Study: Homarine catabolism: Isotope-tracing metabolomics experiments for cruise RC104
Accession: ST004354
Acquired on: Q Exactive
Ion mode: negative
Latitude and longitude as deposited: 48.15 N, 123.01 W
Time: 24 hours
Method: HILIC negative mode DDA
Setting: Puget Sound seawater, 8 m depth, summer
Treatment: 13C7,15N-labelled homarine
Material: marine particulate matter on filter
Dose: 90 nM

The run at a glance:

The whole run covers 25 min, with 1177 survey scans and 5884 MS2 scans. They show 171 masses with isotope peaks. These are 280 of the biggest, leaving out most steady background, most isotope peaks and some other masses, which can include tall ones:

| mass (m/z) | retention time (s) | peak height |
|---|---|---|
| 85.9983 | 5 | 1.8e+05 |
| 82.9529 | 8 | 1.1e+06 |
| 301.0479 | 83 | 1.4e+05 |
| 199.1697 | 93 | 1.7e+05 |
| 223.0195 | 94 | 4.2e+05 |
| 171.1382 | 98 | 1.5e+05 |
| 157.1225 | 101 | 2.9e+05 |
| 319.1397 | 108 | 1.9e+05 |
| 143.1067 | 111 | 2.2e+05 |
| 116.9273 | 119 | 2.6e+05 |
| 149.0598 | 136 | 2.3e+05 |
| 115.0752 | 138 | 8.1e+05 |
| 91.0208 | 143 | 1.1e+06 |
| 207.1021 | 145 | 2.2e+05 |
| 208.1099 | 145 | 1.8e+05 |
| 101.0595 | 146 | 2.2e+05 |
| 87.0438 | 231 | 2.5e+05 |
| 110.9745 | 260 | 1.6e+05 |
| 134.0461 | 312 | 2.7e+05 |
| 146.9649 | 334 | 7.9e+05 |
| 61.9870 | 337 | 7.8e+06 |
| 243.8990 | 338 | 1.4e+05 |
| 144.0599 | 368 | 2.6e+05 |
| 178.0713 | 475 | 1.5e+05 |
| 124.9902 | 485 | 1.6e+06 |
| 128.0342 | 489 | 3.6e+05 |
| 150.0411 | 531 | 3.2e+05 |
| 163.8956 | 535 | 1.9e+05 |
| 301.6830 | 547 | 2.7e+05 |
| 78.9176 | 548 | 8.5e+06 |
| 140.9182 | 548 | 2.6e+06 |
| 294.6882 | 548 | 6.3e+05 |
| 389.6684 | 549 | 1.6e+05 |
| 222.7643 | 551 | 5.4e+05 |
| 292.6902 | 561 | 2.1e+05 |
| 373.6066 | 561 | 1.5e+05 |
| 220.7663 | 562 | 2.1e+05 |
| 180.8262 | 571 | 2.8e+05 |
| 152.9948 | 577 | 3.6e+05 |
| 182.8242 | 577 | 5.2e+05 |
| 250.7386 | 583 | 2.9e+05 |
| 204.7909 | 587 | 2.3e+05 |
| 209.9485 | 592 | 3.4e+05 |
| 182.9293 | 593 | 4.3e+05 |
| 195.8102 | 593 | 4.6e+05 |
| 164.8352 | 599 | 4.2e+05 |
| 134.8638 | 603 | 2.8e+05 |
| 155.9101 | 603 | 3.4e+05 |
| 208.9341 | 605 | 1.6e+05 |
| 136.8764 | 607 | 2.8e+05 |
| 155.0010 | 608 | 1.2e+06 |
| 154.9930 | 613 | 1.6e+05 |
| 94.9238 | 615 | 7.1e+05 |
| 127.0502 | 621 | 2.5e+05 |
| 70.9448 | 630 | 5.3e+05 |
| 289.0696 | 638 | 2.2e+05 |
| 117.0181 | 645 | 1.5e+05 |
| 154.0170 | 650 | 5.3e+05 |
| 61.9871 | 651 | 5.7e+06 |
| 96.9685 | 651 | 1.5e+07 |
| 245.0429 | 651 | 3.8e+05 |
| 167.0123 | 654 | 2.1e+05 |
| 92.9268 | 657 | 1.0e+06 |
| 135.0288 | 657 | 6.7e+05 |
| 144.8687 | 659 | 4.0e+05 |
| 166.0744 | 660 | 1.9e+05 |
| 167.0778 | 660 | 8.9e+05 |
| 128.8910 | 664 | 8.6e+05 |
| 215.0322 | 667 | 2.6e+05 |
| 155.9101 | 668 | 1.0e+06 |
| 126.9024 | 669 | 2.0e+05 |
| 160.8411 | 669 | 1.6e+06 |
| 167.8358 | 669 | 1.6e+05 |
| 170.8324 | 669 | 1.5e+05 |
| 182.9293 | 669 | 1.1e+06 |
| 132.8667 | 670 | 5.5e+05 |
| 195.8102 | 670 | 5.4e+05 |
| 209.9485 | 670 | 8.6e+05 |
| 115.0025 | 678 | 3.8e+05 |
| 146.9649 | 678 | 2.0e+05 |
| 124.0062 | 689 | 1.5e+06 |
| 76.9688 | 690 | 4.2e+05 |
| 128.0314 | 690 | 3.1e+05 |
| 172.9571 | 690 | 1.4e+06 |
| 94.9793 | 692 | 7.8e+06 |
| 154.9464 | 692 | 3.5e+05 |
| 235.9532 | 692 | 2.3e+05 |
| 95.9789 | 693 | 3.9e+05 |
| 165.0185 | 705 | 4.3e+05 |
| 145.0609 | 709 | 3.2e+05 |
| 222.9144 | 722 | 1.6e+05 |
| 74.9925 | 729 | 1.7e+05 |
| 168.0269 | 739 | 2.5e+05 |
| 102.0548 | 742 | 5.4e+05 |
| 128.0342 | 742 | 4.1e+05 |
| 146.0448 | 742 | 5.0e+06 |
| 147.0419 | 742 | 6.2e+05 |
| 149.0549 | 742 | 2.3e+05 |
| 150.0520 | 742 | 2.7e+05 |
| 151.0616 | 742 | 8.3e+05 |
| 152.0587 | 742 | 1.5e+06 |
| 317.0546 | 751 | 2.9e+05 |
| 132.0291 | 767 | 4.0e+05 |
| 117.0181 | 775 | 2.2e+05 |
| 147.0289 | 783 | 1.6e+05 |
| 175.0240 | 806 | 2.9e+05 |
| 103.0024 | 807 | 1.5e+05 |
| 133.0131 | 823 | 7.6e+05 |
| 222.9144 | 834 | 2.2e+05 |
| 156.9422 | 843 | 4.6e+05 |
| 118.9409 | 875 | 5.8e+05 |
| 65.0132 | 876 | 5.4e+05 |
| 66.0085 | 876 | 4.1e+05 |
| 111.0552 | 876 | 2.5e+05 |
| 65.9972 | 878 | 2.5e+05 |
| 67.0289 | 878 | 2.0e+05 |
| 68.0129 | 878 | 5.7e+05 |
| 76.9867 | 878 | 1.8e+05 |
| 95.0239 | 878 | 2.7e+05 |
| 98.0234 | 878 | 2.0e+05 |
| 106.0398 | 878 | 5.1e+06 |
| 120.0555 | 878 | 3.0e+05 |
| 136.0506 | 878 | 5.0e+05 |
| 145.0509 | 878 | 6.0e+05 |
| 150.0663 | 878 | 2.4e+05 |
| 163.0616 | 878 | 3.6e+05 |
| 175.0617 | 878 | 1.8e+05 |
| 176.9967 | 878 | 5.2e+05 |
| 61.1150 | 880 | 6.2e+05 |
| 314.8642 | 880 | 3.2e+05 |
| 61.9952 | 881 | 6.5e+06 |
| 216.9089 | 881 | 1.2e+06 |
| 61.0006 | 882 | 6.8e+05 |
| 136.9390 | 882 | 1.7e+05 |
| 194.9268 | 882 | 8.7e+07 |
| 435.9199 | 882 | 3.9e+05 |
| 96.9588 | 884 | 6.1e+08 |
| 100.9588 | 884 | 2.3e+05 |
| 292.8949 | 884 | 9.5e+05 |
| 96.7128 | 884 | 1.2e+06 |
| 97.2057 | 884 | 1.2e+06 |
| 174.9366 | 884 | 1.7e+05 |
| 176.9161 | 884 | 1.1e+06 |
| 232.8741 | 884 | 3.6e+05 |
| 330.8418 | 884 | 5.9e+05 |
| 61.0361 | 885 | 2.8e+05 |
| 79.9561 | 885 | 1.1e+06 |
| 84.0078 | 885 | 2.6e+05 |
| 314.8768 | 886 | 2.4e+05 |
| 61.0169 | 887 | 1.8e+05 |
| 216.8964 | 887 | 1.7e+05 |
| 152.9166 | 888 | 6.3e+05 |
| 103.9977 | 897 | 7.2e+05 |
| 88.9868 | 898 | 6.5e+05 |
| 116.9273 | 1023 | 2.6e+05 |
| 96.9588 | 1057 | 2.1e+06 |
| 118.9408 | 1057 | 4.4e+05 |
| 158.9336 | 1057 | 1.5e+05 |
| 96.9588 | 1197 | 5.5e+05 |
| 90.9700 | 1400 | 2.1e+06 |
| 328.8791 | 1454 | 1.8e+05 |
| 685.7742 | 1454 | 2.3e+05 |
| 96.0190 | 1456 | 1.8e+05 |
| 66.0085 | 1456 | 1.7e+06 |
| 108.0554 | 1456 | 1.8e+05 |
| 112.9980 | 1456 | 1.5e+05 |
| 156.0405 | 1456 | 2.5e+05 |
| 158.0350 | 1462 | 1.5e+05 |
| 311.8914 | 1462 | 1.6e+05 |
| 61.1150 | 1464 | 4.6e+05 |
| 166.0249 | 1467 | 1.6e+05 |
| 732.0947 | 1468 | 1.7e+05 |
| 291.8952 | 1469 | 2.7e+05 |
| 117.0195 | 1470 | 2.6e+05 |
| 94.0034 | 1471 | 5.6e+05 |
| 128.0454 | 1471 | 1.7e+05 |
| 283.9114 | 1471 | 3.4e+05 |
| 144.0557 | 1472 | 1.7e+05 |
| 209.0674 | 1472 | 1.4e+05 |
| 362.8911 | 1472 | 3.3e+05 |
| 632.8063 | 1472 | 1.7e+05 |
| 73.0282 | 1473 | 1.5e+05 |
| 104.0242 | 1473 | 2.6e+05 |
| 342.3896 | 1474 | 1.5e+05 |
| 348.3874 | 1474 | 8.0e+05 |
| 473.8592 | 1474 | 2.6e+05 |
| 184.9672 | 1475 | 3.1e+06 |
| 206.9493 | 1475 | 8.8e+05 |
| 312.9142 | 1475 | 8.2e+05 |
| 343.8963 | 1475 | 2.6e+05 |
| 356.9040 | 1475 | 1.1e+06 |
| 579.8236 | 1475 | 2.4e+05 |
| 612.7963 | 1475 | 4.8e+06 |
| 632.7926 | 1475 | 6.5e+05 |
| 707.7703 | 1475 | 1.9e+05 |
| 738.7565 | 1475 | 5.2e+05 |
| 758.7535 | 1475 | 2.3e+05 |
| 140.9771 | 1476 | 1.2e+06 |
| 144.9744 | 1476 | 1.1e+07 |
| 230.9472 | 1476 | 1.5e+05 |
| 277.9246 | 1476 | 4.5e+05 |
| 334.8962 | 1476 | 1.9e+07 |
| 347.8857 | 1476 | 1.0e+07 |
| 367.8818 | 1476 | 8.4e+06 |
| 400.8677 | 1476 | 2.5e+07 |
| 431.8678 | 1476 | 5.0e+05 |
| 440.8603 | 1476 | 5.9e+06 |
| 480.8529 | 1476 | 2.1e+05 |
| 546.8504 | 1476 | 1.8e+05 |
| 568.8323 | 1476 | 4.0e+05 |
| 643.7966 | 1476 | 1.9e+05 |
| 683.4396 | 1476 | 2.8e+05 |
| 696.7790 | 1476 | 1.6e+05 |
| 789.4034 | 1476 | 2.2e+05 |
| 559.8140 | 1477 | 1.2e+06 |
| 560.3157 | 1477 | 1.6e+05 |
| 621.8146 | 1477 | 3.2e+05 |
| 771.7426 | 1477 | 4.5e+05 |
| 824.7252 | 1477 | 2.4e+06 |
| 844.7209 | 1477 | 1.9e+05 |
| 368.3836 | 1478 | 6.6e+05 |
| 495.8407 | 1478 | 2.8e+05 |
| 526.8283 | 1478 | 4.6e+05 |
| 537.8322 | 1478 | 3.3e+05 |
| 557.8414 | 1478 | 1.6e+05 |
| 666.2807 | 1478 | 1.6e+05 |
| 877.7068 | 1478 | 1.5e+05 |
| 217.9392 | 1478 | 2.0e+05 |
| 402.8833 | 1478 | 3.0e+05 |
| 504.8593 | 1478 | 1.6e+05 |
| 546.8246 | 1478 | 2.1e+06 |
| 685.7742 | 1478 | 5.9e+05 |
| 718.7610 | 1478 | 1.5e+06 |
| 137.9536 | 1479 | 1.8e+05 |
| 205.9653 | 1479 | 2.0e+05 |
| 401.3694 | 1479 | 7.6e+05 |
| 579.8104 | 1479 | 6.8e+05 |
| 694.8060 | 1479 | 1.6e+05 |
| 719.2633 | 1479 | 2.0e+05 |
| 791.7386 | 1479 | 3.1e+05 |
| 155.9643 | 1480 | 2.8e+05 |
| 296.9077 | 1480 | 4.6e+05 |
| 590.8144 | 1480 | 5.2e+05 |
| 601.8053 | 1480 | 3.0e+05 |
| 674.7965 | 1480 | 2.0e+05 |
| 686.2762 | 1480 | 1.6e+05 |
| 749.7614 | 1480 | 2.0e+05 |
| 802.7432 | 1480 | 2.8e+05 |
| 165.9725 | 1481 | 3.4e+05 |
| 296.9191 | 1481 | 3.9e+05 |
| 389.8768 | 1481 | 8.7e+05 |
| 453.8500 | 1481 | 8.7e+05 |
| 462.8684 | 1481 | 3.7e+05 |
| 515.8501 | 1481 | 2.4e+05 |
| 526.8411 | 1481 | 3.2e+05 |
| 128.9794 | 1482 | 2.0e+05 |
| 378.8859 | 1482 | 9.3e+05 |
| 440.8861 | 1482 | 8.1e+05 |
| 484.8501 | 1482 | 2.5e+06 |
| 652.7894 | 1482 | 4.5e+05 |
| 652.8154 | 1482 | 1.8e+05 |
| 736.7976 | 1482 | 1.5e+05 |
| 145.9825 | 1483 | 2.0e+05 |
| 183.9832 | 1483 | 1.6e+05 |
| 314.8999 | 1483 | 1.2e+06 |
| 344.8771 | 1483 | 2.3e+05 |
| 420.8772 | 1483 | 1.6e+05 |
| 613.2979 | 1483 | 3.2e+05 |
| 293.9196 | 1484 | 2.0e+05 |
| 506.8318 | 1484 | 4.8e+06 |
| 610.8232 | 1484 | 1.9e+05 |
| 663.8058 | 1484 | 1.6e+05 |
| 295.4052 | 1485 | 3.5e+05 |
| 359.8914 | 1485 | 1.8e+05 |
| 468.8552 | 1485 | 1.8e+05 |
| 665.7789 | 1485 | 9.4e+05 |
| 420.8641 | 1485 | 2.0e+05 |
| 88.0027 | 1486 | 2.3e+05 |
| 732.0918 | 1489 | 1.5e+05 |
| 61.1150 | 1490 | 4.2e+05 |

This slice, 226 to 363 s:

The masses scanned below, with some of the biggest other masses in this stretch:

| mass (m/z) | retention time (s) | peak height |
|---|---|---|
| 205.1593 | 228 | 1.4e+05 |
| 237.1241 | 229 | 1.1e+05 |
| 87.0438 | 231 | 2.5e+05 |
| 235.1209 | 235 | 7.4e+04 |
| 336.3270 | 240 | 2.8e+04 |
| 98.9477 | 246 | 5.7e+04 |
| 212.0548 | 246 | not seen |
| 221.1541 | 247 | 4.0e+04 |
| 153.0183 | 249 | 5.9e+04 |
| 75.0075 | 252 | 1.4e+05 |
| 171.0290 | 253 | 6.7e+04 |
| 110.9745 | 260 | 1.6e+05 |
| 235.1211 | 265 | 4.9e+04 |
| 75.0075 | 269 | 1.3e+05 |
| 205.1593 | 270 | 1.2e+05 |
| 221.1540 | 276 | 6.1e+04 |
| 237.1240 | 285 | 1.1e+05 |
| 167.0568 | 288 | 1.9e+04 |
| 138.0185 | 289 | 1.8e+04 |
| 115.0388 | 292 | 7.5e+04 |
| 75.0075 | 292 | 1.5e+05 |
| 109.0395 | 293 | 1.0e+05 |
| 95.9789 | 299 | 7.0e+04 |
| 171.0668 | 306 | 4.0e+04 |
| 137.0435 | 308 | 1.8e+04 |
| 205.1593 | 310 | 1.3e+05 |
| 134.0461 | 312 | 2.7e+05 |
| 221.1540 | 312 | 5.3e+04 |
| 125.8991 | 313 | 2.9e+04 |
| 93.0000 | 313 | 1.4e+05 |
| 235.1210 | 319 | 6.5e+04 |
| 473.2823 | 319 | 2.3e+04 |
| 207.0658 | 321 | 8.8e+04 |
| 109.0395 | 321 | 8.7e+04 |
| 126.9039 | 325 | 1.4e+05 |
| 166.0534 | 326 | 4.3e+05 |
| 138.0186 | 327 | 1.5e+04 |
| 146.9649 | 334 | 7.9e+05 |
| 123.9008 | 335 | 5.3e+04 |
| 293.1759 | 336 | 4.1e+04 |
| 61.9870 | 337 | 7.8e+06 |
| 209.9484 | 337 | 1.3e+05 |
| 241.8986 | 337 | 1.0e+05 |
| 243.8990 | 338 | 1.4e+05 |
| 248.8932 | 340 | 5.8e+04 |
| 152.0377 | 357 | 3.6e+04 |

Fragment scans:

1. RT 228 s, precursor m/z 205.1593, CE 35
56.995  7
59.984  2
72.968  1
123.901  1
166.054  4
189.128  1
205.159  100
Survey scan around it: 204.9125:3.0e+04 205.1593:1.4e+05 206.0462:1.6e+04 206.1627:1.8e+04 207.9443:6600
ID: Ion formula probably C14H21O-. May be an in-source fragment.

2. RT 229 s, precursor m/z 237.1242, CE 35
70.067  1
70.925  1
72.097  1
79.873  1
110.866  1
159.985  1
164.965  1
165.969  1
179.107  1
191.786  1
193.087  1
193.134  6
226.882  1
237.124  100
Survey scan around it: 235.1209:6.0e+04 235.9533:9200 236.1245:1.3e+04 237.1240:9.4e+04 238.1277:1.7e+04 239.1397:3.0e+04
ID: Ion formula C12H17N2O3-; adduct and structure open. This scan alone may not settle the call.

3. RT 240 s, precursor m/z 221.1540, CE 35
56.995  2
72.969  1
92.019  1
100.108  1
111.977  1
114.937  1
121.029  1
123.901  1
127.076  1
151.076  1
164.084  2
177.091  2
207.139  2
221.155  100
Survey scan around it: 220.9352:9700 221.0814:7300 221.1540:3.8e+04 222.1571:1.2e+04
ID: Ion formula C14H21O2-; adduct and structure open. This scan alone may not settle the call.

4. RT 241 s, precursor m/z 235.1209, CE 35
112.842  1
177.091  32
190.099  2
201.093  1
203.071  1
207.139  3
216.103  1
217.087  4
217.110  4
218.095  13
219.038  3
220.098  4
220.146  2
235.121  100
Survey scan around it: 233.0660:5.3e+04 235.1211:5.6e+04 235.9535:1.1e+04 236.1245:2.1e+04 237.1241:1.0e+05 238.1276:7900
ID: Mass differences fit NH3 to 218.095, H2O to 217.110. Formula: undetermined. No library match.

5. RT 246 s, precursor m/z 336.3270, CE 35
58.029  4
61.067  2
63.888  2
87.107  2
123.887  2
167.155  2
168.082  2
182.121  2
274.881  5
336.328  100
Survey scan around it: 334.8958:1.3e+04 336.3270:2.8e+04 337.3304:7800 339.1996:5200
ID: Ion formula probably C22H42NO-. This scan alone may not settle the call.

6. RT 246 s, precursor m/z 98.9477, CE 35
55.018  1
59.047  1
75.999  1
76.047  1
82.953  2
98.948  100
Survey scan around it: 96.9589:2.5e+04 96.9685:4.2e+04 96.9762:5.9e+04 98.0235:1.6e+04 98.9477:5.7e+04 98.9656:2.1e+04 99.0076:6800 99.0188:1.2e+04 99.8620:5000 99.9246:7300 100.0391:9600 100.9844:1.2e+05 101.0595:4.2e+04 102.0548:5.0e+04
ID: Reads as inorganic or metal-containing ion. This scan alone may not settle the call. (p = 0.78)

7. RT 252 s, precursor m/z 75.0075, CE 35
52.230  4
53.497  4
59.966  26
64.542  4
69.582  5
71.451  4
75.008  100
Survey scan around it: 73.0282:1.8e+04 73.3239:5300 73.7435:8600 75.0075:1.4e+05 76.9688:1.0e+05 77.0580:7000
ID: Reads as inorganic or metal-containing ion. This scan alone may not settle the call. (p = 0.78)

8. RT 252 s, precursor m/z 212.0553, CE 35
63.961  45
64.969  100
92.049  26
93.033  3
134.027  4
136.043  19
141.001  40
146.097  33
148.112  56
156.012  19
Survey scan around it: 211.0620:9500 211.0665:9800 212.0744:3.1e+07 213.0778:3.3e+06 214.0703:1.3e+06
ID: Ion formula probably C9H10NO5-. This spectrum alone may not be enough to confirm it.

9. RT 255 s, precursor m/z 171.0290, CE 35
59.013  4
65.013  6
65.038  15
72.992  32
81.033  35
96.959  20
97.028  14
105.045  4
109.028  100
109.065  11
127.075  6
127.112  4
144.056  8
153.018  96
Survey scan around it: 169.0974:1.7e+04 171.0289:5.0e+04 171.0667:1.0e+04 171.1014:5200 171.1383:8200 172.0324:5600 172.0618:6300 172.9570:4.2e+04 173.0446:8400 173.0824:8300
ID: Mass differences fit H2O to 153.018, C2H2O3 to 97.028. Formula: undetermined. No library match.

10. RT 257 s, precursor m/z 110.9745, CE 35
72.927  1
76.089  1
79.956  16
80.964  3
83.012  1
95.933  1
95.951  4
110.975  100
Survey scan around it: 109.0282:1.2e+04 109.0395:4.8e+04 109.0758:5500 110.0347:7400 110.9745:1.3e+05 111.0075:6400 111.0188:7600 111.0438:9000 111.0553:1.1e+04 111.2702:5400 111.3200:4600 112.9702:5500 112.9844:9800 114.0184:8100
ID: Reads as inorganic or metal-containing ion. (p = 0.80)

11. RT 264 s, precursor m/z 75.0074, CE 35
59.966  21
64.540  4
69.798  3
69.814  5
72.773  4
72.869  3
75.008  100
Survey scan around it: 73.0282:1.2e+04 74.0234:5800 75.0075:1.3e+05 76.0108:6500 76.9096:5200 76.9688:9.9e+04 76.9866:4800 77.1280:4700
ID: Reads as inorganic or metal-containing ion. This scan alone may not settle the call. (p = 0.78)

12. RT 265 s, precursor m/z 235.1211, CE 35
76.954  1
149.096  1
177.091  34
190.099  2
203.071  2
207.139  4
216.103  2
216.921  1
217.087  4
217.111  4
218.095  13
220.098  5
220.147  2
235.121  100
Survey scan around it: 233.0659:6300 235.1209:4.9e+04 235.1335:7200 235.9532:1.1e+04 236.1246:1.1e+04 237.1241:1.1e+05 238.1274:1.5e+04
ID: Mass differences fit NH3 to 218.095, H2O to 217.111. Formula: undetermined. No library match.

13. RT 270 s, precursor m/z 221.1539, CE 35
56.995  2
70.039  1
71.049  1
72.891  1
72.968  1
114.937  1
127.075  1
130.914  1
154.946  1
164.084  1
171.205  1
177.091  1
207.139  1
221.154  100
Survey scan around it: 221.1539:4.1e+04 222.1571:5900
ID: Ion formula probably C14H21O2-. This scan alone may not settle the call.

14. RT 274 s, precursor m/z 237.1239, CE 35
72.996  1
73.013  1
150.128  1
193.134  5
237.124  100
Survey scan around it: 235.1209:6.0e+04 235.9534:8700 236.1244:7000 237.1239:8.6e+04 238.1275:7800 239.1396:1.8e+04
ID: Ion formula C12H17N2O3-; adduct and structure open. This scan alone may not settle the call.

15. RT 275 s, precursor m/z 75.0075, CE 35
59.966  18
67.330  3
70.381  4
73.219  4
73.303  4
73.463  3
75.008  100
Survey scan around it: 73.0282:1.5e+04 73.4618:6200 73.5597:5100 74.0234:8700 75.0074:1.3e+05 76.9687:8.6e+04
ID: Reads as inorganic or metal-containing ion. This scan alone may not settle the call. (p = 0.78)

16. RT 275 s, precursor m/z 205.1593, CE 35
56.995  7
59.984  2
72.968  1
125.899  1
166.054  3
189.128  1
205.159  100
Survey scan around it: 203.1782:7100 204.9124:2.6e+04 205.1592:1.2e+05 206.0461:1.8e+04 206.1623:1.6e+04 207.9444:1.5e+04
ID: Ion formula probably C14H21O-. May be an in-source fragment.

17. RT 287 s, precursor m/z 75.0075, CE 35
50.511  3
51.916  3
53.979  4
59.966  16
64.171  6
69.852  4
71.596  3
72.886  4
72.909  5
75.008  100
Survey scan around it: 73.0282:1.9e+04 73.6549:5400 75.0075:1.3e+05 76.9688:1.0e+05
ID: Reads as inorganic or metal-containing ion. (p = 0.65)

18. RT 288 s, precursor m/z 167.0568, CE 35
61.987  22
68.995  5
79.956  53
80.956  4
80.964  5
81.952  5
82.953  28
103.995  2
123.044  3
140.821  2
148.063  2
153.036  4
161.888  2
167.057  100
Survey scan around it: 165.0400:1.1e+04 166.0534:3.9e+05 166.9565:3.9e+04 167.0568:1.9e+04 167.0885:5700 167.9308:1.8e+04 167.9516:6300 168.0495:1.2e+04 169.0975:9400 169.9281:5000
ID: Reads as inorganic or metal-containing ion. (p = 0.80) The spectrum may be mixed.

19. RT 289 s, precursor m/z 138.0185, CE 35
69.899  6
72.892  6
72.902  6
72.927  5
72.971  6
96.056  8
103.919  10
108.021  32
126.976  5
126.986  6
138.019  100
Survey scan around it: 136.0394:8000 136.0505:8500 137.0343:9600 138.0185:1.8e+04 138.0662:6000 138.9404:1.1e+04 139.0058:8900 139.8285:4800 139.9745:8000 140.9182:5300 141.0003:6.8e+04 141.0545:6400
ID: Reads as inorganic or metal-containing ion. (p = 0.65)

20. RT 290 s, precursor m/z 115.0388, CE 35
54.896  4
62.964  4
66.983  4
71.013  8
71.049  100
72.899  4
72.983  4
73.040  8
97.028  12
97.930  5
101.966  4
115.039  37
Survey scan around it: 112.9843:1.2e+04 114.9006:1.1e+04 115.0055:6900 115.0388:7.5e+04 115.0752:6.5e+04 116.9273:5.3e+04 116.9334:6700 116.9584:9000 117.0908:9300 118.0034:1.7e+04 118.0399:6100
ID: Mass differences fit CO2 to 71.049. Formula: undetermined. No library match. The spectrum may be mixed.

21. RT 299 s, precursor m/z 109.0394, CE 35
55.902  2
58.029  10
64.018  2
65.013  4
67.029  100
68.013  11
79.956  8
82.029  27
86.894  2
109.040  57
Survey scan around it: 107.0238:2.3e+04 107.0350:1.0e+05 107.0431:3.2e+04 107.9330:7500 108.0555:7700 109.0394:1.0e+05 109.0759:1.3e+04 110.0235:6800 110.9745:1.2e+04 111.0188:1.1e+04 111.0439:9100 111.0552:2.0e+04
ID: Mass differences fit HCN to 82.029, C2H2O to 67.029. Formula: undetermined. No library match.

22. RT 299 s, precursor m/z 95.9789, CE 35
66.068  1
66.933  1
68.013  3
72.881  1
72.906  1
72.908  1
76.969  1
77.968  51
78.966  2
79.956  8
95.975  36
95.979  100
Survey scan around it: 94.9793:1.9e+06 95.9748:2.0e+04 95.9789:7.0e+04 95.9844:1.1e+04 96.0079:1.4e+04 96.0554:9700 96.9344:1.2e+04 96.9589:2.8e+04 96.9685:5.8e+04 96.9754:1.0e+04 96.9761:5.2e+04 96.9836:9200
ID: Reads as inorganic or metal-containing ion. (p = 0.80)

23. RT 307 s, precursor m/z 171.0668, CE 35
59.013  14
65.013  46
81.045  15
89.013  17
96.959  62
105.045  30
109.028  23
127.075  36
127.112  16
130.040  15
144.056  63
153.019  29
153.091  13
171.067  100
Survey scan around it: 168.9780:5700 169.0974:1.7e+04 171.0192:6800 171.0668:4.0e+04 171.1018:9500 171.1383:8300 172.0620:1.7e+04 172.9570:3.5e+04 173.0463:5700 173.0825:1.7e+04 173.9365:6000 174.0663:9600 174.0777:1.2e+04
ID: Ion formula probably C9H7N4-. This spectrum alone may not be enough to confirm it.

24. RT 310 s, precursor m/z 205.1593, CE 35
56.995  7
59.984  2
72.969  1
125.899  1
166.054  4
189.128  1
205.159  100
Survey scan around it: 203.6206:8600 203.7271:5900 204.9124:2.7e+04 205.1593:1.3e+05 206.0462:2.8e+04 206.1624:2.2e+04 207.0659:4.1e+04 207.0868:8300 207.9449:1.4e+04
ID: Ion formula probably C14H21O-. This scan alone may not settle the call.

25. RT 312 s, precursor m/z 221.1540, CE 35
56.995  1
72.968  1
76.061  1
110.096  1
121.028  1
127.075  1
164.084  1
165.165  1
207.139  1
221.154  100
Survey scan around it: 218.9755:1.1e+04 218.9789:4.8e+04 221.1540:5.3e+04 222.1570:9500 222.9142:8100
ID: Ion formula C14H21O2-; adduct and structure open. May be an in-source fragment.

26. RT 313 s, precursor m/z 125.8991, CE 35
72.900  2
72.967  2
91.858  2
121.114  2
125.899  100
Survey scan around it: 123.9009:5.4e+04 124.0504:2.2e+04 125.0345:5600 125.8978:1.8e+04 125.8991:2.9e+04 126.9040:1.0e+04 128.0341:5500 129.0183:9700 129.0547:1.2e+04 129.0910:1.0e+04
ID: Reads as inorganic or metal-containing ion. (p = 0.65)

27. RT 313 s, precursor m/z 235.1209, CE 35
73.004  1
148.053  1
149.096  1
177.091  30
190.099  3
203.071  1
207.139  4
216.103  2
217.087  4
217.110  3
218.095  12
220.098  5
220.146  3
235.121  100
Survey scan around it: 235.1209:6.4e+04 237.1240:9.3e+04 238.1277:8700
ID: Mass differences fit NH3 to 218.095, H2O to 217.110, CH3NO to 190.099. Formula: undetermined. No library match.

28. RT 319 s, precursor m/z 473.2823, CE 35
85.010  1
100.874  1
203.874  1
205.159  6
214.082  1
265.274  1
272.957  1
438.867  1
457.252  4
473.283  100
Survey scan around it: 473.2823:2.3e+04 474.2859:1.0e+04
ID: Ion formula probably C28H42O4P-. (p = 0.52).
Ranked candidates for C28H43O4P [M-H]-: 0.28 CC(C)(C)CC(C)(C)c1ccc(OP(=O)(O)Oc2ccc(C(C)(C)CC(C)(C)C)cc2)cc1; 0.04 bis(4-octylphenyl) hydrogen phosphate, CCCCCCCCc1ccc(OP(=O)(O)Oc2ccc(CCCCCCCC)cc2)cc1; 0.03 bis(2,4-ditert-butylphenyl) hydrogen phosphate, CC(C)(C)c1ccc(OP(=O)(O)Oc2ccc(C(C)(C)C)cc2C(C)(C)C)c(C(C)(C)C)c1; 0.03 bis(2,3-dibutylphenyl) hydrogen phosphate, CCCCc1cccc(OP(=O)(O)Oc2cccc(CCCC)c2CCCC)c1CCCC; 0.62 other
Annotated peaks: 473.283: C28H42O4P- precursor; 457.252: C27H38O4P- (loss of CH4); 205.159: C14H21O-

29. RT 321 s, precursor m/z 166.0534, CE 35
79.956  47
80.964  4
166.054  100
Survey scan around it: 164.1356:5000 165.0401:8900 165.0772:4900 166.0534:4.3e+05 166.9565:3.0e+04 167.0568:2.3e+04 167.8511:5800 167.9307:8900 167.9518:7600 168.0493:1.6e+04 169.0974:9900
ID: Reads as inorganic or metal-containing ion. This scan alone may not settle the call. (p = 0.78)

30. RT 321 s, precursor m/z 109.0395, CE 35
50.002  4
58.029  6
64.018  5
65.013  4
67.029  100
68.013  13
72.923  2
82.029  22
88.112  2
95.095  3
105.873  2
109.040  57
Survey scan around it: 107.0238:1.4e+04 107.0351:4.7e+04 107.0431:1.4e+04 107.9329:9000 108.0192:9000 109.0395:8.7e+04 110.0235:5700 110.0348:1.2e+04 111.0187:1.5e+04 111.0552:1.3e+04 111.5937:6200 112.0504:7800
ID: Mass differences fit HCN to 82.029, C2H2O to 67.029. Formula: undetermined. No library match.

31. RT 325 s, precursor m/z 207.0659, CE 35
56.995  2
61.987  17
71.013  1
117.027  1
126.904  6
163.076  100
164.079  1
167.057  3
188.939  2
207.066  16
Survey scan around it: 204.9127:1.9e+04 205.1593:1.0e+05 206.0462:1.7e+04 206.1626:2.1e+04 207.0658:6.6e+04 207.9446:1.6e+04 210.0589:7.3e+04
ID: Ion formula probably C11H11O4-.

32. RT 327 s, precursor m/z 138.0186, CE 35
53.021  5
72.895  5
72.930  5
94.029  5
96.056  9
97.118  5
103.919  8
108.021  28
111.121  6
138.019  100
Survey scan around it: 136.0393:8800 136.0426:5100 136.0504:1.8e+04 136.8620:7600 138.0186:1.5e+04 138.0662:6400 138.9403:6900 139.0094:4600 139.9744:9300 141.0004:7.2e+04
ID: Mass differences fit CO2 to 94.029. By mass alone: 108.021 C4H2N3O-. Formula: undetermined. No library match.

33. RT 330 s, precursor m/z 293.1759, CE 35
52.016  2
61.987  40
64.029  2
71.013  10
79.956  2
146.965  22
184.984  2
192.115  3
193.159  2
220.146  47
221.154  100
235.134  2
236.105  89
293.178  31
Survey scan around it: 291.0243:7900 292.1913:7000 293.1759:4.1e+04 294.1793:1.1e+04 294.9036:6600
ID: Ion formula C17H25O4-; adduct and structure open. This scan alone may not settle the call. (p = 0.98).
Annotated peaks: 293.178: C17H25O4- precursor; 236.105: C13H16O4-•; 221.154: C14H21O2- (loss of C3H4O2); 220.146: C14H20O2-•

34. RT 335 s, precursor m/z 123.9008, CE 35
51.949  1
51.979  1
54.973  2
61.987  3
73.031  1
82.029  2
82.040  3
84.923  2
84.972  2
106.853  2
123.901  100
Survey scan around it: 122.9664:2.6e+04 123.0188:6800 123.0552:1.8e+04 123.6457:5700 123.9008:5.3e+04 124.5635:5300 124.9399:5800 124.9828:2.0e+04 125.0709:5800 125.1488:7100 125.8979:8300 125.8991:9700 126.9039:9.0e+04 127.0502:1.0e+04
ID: Reads as inorganic or metal-containing ion. (p = 0.65)

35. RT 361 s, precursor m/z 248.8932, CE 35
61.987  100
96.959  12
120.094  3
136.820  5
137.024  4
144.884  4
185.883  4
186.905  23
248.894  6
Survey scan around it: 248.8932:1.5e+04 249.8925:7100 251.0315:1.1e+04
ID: Reads as inorganic or metal-containing ion. (p = 0.80)

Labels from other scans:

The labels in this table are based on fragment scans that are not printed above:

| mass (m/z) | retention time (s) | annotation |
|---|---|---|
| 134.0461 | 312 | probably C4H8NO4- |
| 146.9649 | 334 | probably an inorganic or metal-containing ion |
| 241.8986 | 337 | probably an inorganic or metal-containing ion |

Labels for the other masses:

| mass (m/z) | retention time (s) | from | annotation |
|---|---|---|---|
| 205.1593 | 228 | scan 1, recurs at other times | tentatively C14H21O- (perhaps background, or a peak's tail) |
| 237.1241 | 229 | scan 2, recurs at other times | probably C12H17N2O3- (perhaps background, or a peak's tail) |
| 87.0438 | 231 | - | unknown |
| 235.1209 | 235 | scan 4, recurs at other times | unknown (perhaps background, or a peak's tail) |
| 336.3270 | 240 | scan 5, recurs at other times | tentatively C22H42NO- (perhaps background, or a peak's tail) |
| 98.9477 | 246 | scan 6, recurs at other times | probably an inorganic or metal-containing ion (perhaps background, or a peak's tail) |
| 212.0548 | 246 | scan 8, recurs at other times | tentatively C9H10NO5- (not in the survey scan, so doubtful) (perhaps background, or a peak's tail) |
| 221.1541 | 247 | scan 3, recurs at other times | probably C14H21O2- (perhaps background, or a peak's tail) |
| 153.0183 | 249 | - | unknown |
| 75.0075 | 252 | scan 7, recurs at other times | probably an inorganic or metal-containing ion (perhaps background, or a peak's tail) |
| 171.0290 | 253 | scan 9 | unknown |
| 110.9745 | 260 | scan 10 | probably an inorganic or metal-containing ion |
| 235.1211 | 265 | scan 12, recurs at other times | unknown (perhaps background, or a peak's tail) |
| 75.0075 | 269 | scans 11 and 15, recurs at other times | probably an inorganic or metal-containing ion (perhaps background, or a peak's tail) |
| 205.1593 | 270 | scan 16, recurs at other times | tentatively C14H21O- (perhaps background, or a peak's tail) |
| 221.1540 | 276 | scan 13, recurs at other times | tentatively C14H21O2- (perhaps background, or a peak's tail) |
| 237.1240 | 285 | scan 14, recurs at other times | probably C12H17N2O3- (perhaps background, or a peak's tail) |
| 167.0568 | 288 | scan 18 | probably an inorganic or metal-containing ion |
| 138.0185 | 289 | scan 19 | probably an inorganic or metal-containing ion |
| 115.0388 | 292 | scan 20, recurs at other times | unknown (perhaps background, or a peak's tail) |
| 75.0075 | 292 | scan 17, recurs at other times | probably an inorganic or metal-containing ion (perhaps background, or a peak's tail) |
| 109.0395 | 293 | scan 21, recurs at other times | unknown (perhaps background, or a peak's tail) |
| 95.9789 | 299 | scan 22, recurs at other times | probably an inorganic or metal-containing ion (perhaps background, or a peak's tail) |
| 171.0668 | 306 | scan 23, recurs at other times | tentatively C9H7N4- (perhaps background, or a peak's tail) |
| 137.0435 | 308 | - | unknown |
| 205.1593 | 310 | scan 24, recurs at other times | tentatively C14H21O- (perhaps background, or a peak's tail) |
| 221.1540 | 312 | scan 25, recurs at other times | probably C14H21O2- (perhaps background, or a peak's tail) |
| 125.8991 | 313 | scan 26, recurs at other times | probably an inorganic or metal-containing ion (perhaps background, or a peak's tail) |
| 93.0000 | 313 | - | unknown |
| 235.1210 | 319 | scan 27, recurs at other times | unknown (perhaps background, or a peak's tail) |
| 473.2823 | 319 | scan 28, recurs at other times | tentatively C28H42O4P- (perhaps background, or a peak's tail) |
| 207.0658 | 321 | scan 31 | tentatively C11H11O4- |
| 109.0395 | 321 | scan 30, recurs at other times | unknown (perhaps background, or a peak's tail) |
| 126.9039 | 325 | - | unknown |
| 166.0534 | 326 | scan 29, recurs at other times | probably an inorganic or metal-containing ion (perhaps background, or a peak's tail) |
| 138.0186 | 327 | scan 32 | unknown |
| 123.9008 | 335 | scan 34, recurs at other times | probably an inorganic or metal-containing ion (perhaps background, or a peak's tail) |
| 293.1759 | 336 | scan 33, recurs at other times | probably C17H25O4- (perhaps background, or a peak's tail) |
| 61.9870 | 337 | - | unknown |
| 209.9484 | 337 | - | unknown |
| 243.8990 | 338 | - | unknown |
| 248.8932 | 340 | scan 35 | probably an inorganic or metal-containing ion |
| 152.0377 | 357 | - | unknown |